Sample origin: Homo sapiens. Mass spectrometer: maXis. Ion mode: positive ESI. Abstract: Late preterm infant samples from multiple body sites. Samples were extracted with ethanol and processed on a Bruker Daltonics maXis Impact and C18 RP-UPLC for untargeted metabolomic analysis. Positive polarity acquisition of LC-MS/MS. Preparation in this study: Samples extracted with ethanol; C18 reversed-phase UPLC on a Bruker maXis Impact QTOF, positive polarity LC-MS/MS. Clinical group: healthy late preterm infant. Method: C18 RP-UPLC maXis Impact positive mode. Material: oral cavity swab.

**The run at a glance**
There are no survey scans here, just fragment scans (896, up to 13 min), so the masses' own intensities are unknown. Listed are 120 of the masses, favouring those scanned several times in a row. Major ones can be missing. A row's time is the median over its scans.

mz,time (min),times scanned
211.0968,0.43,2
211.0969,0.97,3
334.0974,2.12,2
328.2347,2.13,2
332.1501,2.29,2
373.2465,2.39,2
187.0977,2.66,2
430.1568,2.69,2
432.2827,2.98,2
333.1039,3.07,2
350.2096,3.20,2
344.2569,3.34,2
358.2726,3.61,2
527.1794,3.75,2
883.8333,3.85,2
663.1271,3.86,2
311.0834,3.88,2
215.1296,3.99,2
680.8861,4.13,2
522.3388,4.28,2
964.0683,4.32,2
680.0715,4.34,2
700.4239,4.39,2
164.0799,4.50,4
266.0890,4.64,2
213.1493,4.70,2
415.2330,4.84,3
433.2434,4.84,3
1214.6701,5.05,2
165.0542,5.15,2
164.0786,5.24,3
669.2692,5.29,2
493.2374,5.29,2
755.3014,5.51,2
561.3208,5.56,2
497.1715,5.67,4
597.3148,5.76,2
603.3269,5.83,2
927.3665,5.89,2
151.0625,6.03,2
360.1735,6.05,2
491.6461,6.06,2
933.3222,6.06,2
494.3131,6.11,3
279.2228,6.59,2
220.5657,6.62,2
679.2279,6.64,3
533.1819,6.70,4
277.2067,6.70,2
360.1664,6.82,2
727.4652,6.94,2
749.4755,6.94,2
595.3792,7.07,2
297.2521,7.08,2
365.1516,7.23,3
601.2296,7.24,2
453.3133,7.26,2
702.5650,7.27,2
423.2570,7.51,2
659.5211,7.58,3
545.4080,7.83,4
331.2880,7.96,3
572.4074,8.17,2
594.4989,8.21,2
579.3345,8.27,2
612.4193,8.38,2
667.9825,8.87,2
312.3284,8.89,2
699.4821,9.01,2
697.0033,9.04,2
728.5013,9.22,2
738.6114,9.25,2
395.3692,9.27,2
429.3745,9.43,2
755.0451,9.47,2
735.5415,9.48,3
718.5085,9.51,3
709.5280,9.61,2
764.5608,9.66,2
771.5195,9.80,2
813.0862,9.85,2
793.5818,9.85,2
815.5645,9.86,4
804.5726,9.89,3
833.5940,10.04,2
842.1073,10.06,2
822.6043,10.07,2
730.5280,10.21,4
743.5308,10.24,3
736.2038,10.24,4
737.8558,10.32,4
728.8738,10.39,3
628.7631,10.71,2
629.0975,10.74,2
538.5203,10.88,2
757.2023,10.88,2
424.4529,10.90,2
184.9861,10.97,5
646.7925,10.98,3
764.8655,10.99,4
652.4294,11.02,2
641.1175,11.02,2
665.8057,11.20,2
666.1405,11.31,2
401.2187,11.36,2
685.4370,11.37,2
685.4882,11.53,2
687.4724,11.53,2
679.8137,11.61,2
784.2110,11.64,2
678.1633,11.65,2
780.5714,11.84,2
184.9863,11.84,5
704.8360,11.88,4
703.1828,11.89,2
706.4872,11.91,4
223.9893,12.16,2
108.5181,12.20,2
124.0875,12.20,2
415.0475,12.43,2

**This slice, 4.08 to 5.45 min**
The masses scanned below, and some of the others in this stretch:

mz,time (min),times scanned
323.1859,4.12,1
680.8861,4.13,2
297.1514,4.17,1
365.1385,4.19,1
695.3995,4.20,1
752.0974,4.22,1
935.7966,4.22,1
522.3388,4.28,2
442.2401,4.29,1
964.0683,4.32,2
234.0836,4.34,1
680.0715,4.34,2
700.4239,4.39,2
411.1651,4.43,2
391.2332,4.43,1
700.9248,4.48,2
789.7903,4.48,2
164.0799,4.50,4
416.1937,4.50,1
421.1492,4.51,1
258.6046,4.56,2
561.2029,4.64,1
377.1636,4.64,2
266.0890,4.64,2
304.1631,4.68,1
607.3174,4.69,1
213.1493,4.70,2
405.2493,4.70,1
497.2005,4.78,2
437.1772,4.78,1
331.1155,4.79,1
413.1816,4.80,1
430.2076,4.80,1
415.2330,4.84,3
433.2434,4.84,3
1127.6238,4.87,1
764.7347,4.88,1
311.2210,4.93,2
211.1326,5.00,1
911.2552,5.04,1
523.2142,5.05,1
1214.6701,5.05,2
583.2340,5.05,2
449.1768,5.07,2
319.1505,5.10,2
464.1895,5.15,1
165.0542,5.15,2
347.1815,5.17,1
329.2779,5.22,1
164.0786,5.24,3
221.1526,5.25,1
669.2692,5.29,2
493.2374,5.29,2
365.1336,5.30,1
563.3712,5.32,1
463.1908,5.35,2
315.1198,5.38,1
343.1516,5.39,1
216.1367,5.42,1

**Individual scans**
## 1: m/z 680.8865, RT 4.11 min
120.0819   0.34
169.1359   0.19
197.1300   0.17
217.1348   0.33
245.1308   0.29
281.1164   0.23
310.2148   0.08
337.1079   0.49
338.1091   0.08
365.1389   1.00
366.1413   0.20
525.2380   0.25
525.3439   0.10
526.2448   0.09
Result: Small ions: 169.1359 C9H17N2O+. No confident formula. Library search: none.

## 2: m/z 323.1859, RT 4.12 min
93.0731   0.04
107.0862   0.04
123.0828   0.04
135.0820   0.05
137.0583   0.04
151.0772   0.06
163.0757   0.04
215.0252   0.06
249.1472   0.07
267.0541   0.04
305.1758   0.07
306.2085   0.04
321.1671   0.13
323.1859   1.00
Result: C18H27O5+; most likely C18H26O5 as [M+H]+. No structure assigned. This scan alone may not settle the call. (p = 0.71).
Peaks:
107.0862 = C8H11+
135.0820 = C9H11O+ (loss of C9H16O4)
137.0583 = C8H9O2+ (loss of C10H18O3)
151.0772 = C9H11O2+ (loss of C9H16O3)
163.0757 = C10H11O2+ (loss of C8H16O3)
249.1472 = C15H21O3+ (loss of C3H6O2)
305.1758 = C18H25O4+ (loss of H2O)
323.1859 = C18H27O5+ precursor

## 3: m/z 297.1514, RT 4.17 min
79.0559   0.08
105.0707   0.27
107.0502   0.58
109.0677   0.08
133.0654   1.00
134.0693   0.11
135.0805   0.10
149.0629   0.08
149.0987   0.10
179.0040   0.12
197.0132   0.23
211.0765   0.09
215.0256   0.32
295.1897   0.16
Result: C19H21O3+; most likely C19H20O3 as [M+H]+. No structure assigned. This scan alone may not settle the call. (p = 0.76).
Peaks:
79.0559 = C6H7+
105.0707 = C8H9+ (loss of C11H12O3)
107.0502 = C7H7O+ (loss of C12H14O2)
133.0654 = C9H9O+ (loss of C10H12O2)
135.0805 = C9H11O+ (loss of C10H10O2)
211.0765 = C14H11O2+ (loss of C5H10O)

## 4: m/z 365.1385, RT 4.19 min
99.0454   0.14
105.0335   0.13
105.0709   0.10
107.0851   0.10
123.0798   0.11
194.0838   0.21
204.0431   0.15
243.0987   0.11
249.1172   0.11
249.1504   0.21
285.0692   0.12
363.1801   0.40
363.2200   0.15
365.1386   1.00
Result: Tentative composition C20H22NaO5+. This scan alone may not settle the call.

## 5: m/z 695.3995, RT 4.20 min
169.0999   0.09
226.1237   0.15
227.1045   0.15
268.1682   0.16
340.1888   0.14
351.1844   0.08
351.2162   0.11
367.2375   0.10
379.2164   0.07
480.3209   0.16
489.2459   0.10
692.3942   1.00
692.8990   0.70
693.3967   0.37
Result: No confident formula. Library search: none.

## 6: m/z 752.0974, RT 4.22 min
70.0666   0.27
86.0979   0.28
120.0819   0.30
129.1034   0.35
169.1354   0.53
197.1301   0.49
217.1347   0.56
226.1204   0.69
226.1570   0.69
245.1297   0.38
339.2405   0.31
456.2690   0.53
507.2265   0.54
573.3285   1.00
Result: Small ions: 86.0979 C5H12N+, 70.0666 C4H8N+. Possible markers: 86.0979 (leucine or isoleucine immonium), 70.0666 (proline immonium). No confident formula. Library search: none.

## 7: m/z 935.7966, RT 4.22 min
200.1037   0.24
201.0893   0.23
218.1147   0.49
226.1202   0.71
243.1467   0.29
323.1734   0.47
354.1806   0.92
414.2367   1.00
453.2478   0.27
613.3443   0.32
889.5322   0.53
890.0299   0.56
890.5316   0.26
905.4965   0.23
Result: No confident formula. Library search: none.

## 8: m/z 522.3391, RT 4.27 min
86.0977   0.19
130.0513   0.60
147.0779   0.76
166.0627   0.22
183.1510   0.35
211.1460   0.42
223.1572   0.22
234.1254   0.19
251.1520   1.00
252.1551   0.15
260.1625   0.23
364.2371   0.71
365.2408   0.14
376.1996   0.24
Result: Small ions: 86.0977 C5H12N+. Possible markers: 86.0977 (leucine or isoleucine immonium). No confident formula. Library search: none.

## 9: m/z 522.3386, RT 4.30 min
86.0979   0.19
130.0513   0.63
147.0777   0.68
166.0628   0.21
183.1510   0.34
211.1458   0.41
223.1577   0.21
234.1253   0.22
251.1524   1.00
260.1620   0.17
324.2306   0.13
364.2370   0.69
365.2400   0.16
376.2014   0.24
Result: Small ions: 86.0979 C5H12N+. Possible markers: 86.0979 (leucine or isoleucine immonium). No confident formula. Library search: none.

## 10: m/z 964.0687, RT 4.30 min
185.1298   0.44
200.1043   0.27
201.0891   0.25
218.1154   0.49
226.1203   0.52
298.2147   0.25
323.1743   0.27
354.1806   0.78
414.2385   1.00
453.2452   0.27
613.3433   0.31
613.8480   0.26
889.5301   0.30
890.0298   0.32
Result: No confident formula. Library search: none.

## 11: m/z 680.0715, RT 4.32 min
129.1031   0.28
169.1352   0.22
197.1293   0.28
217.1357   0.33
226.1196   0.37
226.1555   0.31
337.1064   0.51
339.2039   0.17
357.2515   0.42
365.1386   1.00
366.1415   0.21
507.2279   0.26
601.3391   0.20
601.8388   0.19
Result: No confident formula. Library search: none.

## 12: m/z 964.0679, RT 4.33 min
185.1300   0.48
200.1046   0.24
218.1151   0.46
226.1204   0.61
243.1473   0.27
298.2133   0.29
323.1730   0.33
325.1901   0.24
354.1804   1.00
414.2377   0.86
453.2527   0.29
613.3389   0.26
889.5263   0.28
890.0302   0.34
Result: No confident formula. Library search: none.

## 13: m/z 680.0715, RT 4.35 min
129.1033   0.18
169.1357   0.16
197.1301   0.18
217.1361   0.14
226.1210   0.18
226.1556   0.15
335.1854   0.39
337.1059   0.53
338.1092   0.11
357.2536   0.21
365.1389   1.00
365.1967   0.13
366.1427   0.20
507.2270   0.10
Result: No confident formula. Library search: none.

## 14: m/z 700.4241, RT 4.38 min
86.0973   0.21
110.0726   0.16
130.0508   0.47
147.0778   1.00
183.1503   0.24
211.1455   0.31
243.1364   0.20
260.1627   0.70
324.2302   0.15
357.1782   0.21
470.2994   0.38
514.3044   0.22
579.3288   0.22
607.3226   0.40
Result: Small ions: 86.0973 C5H12N+. Possible markers: 86.0973 (leucine or isoleucine immonium). No confident formula. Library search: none.

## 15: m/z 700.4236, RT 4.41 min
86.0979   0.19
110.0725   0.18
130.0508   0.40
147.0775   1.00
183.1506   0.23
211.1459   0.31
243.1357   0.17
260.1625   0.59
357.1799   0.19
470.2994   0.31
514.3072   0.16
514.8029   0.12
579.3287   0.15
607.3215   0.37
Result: Small ions: 86.0979 C5H12N+. Possible markers: 86.0979 (leucine or isoleucine immonium). No confident formula. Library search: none.

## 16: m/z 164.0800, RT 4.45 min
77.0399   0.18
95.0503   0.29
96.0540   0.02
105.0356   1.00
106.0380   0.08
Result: Ion formula C10H11O2+; adduct and structure open. The selected precursor is its M+1 isotope peak. (p = 0.91)

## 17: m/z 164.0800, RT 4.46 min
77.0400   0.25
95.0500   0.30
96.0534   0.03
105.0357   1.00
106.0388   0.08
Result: Ion formula C10H11O2+; adduct and structure open. The selected precursor is its M+1 isotope peak. (p = 0.91)

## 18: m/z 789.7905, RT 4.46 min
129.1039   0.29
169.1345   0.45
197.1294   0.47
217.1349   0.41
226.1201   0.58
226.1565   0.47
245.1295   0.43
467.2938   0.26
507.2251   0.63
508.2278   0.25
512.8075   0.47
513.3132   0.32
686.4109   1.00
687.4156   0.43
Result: No confident formula. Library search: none.

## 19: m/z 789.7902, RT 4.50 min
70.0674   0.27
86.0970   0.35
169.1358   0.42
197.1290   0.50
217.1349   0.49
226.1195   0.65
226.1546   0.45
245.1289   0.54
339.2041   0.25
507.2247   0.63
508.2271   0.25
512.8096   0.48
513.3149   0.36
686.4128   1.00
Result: Small ions: 169.1358 C9H17N2O+, 86.0970 C5H12N+. Possible markers: 86.0970 (leucine or isoleucine immonium). No confident formula. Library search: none.

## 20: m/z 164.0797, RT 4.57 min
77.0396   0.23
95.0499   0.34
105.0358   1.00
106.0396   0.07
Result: Tentative composition C10H11O2+. The selected precursor is its M+1 isotope peak.

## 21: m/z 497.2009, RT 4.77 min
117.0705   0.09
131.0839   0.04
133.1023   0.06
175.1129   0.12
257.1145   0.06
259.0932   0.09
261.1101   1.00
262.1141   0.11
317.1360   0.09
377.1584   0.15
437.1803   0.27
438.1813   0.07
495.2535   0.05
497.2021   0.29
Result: Reads as metal adduct ion. (p = 0.51)

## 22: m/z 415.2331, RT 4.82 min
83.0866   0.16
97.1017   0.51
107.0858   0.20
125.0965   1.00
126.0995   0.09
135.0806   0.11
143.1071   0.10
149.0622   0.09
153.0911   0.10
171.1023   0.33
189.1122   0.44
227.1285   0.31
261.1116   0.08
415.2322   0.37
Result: Tentative composition C21H35O8+. (p = 0.67).
Peaks:
83.0866 = C6H11+
97.1017 = C7H13+
107.0858 = C8H11+
125.0965 = C8H13O+
135.0806 = C9H11O+
143.1071 = C8H15O2+
153.0911 = C9H13O2+
171.1023 = C9H15O3+
189.1122 = C9H17O4+
227.1285 = C12H19O4+ (loss of C9H16O4)
415.2322 = C21H35O8+ precursor

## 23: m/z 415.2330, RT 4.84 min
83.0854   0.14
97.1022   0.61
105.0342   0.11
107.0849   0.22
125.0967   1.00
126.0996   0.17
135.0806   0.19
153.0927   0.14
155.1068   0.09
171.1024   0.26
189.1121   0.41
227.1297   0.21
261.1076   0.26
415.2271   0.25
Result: Tentative composition C21H35O8+. (p = 0.67).
Peaks:
83.0854 = C6H11+
97.1022 = C7H13+
105.0342 = C7H5O+
107.0849 = C8H11+
125.0967 = C8H13O+
135.0806 = C9H11O+
153.0927 = C9H13O2+
155.1068 = C9H15O2+
171.1024 = C9H15O3+
189.1121 = C9H17O4+
227.1297 = C12H19O4+ (loss of C9H16O4)

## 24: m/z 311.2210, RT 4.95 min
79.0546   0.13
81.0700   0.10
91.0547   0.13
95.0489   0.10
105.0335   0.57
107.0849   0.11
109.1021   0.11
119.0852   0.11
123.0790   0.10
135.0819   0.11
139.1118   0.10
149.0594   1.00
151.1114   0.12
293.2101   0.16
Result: C18H31O4+; most likely C18H30O4 as [M+H]+. No structure assigned. (p = 0.83).
Peaks:
79.0546 = C6H7+
81.0700 = C6H9+
91.0547 = C7H7+
95.0489 = C6H7O+
105.0335 = C7H5O+
107.0849 = C8H11+
109.1021 = C8H13+
119.0852 = C9H11+ (loss of C9H20O4)
123.0790 = C8H11O+ (loss of C10H20O3)
135.0819 = C9H11O+ (loss of C9H20O3)
139.1118 = C9H15O+ (loss of C9H16O3)
149.0594 = C9H9O2+
151.1114 = C10H15O+ (loss of C8H16O3)
293.2101 = C18H29O3+ (loss of H2O)

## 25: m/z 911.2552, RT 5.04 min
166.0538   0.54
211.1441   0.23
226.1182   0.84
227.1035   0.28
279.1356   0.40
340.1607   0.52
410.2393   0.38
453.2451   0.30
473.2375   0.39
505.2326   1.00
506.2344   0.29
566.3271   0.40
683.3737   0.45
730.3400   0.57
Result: No confident formula. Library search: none.

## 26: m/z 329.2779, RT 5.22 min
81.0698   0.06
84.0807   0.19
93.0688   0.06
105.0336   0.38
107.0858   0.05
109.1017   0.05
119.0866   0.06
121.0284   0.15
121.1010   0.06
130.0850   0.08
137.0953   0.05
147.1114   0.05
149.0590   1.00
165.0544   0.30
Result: Tentative composition C18H37N2O3+. (p = 0.72). Class: Carboxylic acids and derivatives.
Peaks:
81.0698 = C6H9+
84.0807 = C5H10N+
93.0688 = C7H9+
105.0336 = C7H5O+
107.0858 = C8H11+
109.1017 = C8H13+
119.0866 = C9H11+
121.0284 = C7H5O2+
121.1010 = C9H13+
130.0850 = C6H12NO2+ (loss of C12H25NO)
137.0953 = C9H13O+
147.1114 = C6H15N2O2+ (loss of C12H22O)
149.0590 = C9H9O2+
Candidates for C18H36N2O3 [M+H]+, with the chance of each:
0.09 Lauroyl Lysine, CCCCCCCCCCCC(=O)NCCCCC(N)C(=O)O
0.07 Lys-C12:0, CCCCCCCCCCCC(=O)NC(CCCCN)C(=O)O
0.84 none of these

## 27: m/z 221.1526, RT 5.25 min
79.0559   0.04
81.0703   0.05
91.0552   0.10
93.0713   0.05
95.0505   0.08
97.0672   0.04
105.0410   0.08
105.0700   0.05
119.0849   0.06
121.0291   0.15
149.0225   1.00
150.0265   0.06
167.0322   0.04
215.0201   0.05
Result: Tentative composition C14H21O2+. Much of the strong signal is not assigned to this ion.

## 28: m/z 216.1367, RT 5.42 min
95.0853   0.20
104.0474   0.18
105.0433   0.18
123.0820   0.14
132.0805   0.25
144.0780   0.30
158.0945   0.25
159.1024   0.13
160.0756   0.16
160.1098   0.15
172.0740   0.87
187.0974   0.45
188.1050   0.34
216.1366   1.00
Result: Neutral losses: C2H4 to 188.1050, C4H8 to 160.0756. No confident formula. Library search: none.

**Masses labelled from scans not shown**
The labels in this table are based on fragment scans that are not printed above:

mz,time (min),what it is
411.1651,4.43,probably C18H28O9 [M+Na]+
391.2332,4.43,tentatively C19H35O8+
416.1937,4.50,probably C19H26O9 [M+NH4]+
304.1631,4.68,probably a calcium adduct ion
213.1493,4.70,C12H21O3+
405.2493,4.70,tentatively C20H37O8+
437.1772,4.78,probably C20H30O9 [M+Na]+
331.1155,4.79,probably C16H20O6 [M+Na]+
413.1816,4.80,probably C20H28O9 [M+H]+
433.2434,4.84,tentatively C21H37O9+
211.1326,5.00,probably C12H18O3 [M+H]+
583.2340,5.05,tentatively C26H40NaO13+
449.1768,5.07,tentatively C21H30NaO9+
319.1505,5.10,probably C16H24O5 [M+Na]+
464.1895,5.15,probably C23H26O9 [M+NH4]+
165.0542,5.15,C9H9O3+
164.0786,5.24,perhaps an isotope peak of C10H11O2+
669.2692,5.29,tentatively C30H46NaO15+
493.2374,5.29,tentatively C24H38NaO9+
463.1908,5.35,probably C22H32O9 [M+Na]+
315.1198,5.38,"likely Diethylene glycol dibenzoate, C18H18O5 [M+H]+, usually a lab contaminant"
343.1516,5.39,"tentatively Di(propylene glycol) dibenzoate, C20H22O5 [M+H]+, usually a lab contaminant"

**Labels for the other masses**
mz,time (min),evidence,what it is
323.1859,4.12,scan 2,probably C18H26O5 [M+H]+
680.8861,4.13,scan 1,unassigned
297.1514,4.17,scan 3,probably C19H20O3 [M+H]+
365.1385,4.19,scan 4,tentatively C20H22NaO5+
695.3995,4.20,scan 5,unassigned
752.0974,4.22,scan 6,unassigned
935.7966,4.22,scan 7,unassigned
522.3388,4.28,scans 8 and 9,unassigned
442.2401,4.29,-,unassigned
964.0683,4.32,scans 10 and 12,unassigned
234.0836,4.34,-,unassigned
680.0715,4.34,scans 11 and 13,unassigned
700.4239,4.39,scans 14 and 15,unassigned
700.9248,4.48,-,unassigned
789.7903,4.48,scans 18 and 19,unassigned
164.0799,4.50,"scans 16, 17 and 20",perhaps an isotope peak of C10H11O2+
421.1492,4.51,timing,probably [M+Na]+ of the molecule that gives 416.1937 (C19H26O9)
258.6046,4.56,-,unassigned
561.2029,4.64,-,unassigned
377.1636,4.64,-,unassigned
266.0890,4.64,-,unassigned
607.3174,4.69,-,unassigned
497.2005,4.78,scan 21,probably a metal adduct ion
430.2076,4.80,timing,probably [M+NH4]+ of the molecule that gives 413.1816 (C20H28O9)
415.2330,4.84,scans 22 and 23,tentatively C21H35O8+
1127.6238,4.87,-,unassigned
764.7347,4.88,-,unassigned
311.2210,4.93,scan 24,probably C18H30O4 [M+H]+
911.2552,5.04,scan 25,unassigned
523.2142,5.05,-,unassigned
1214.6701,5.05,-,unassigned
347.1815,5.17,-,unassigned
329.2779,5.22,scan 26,tentatively C18H37N2O3+
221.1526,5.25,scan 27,tentatively C14H21O2+ (the spectrum may be mixed)
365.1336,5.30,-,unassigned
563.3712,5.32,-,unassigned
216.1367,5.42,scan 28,unassigned

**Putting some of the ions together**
- At 4.50 min, 2 masses probably come from one molecule, C19H26O9: 416.1937 [M+NH4]+ and 421.1492 [M+Na]+.
- At 4.80 min, 2 masses probably come from one molecule, C20H28O9: 413.1816 [M+H]+ and 430.2076 [M+NH4]+.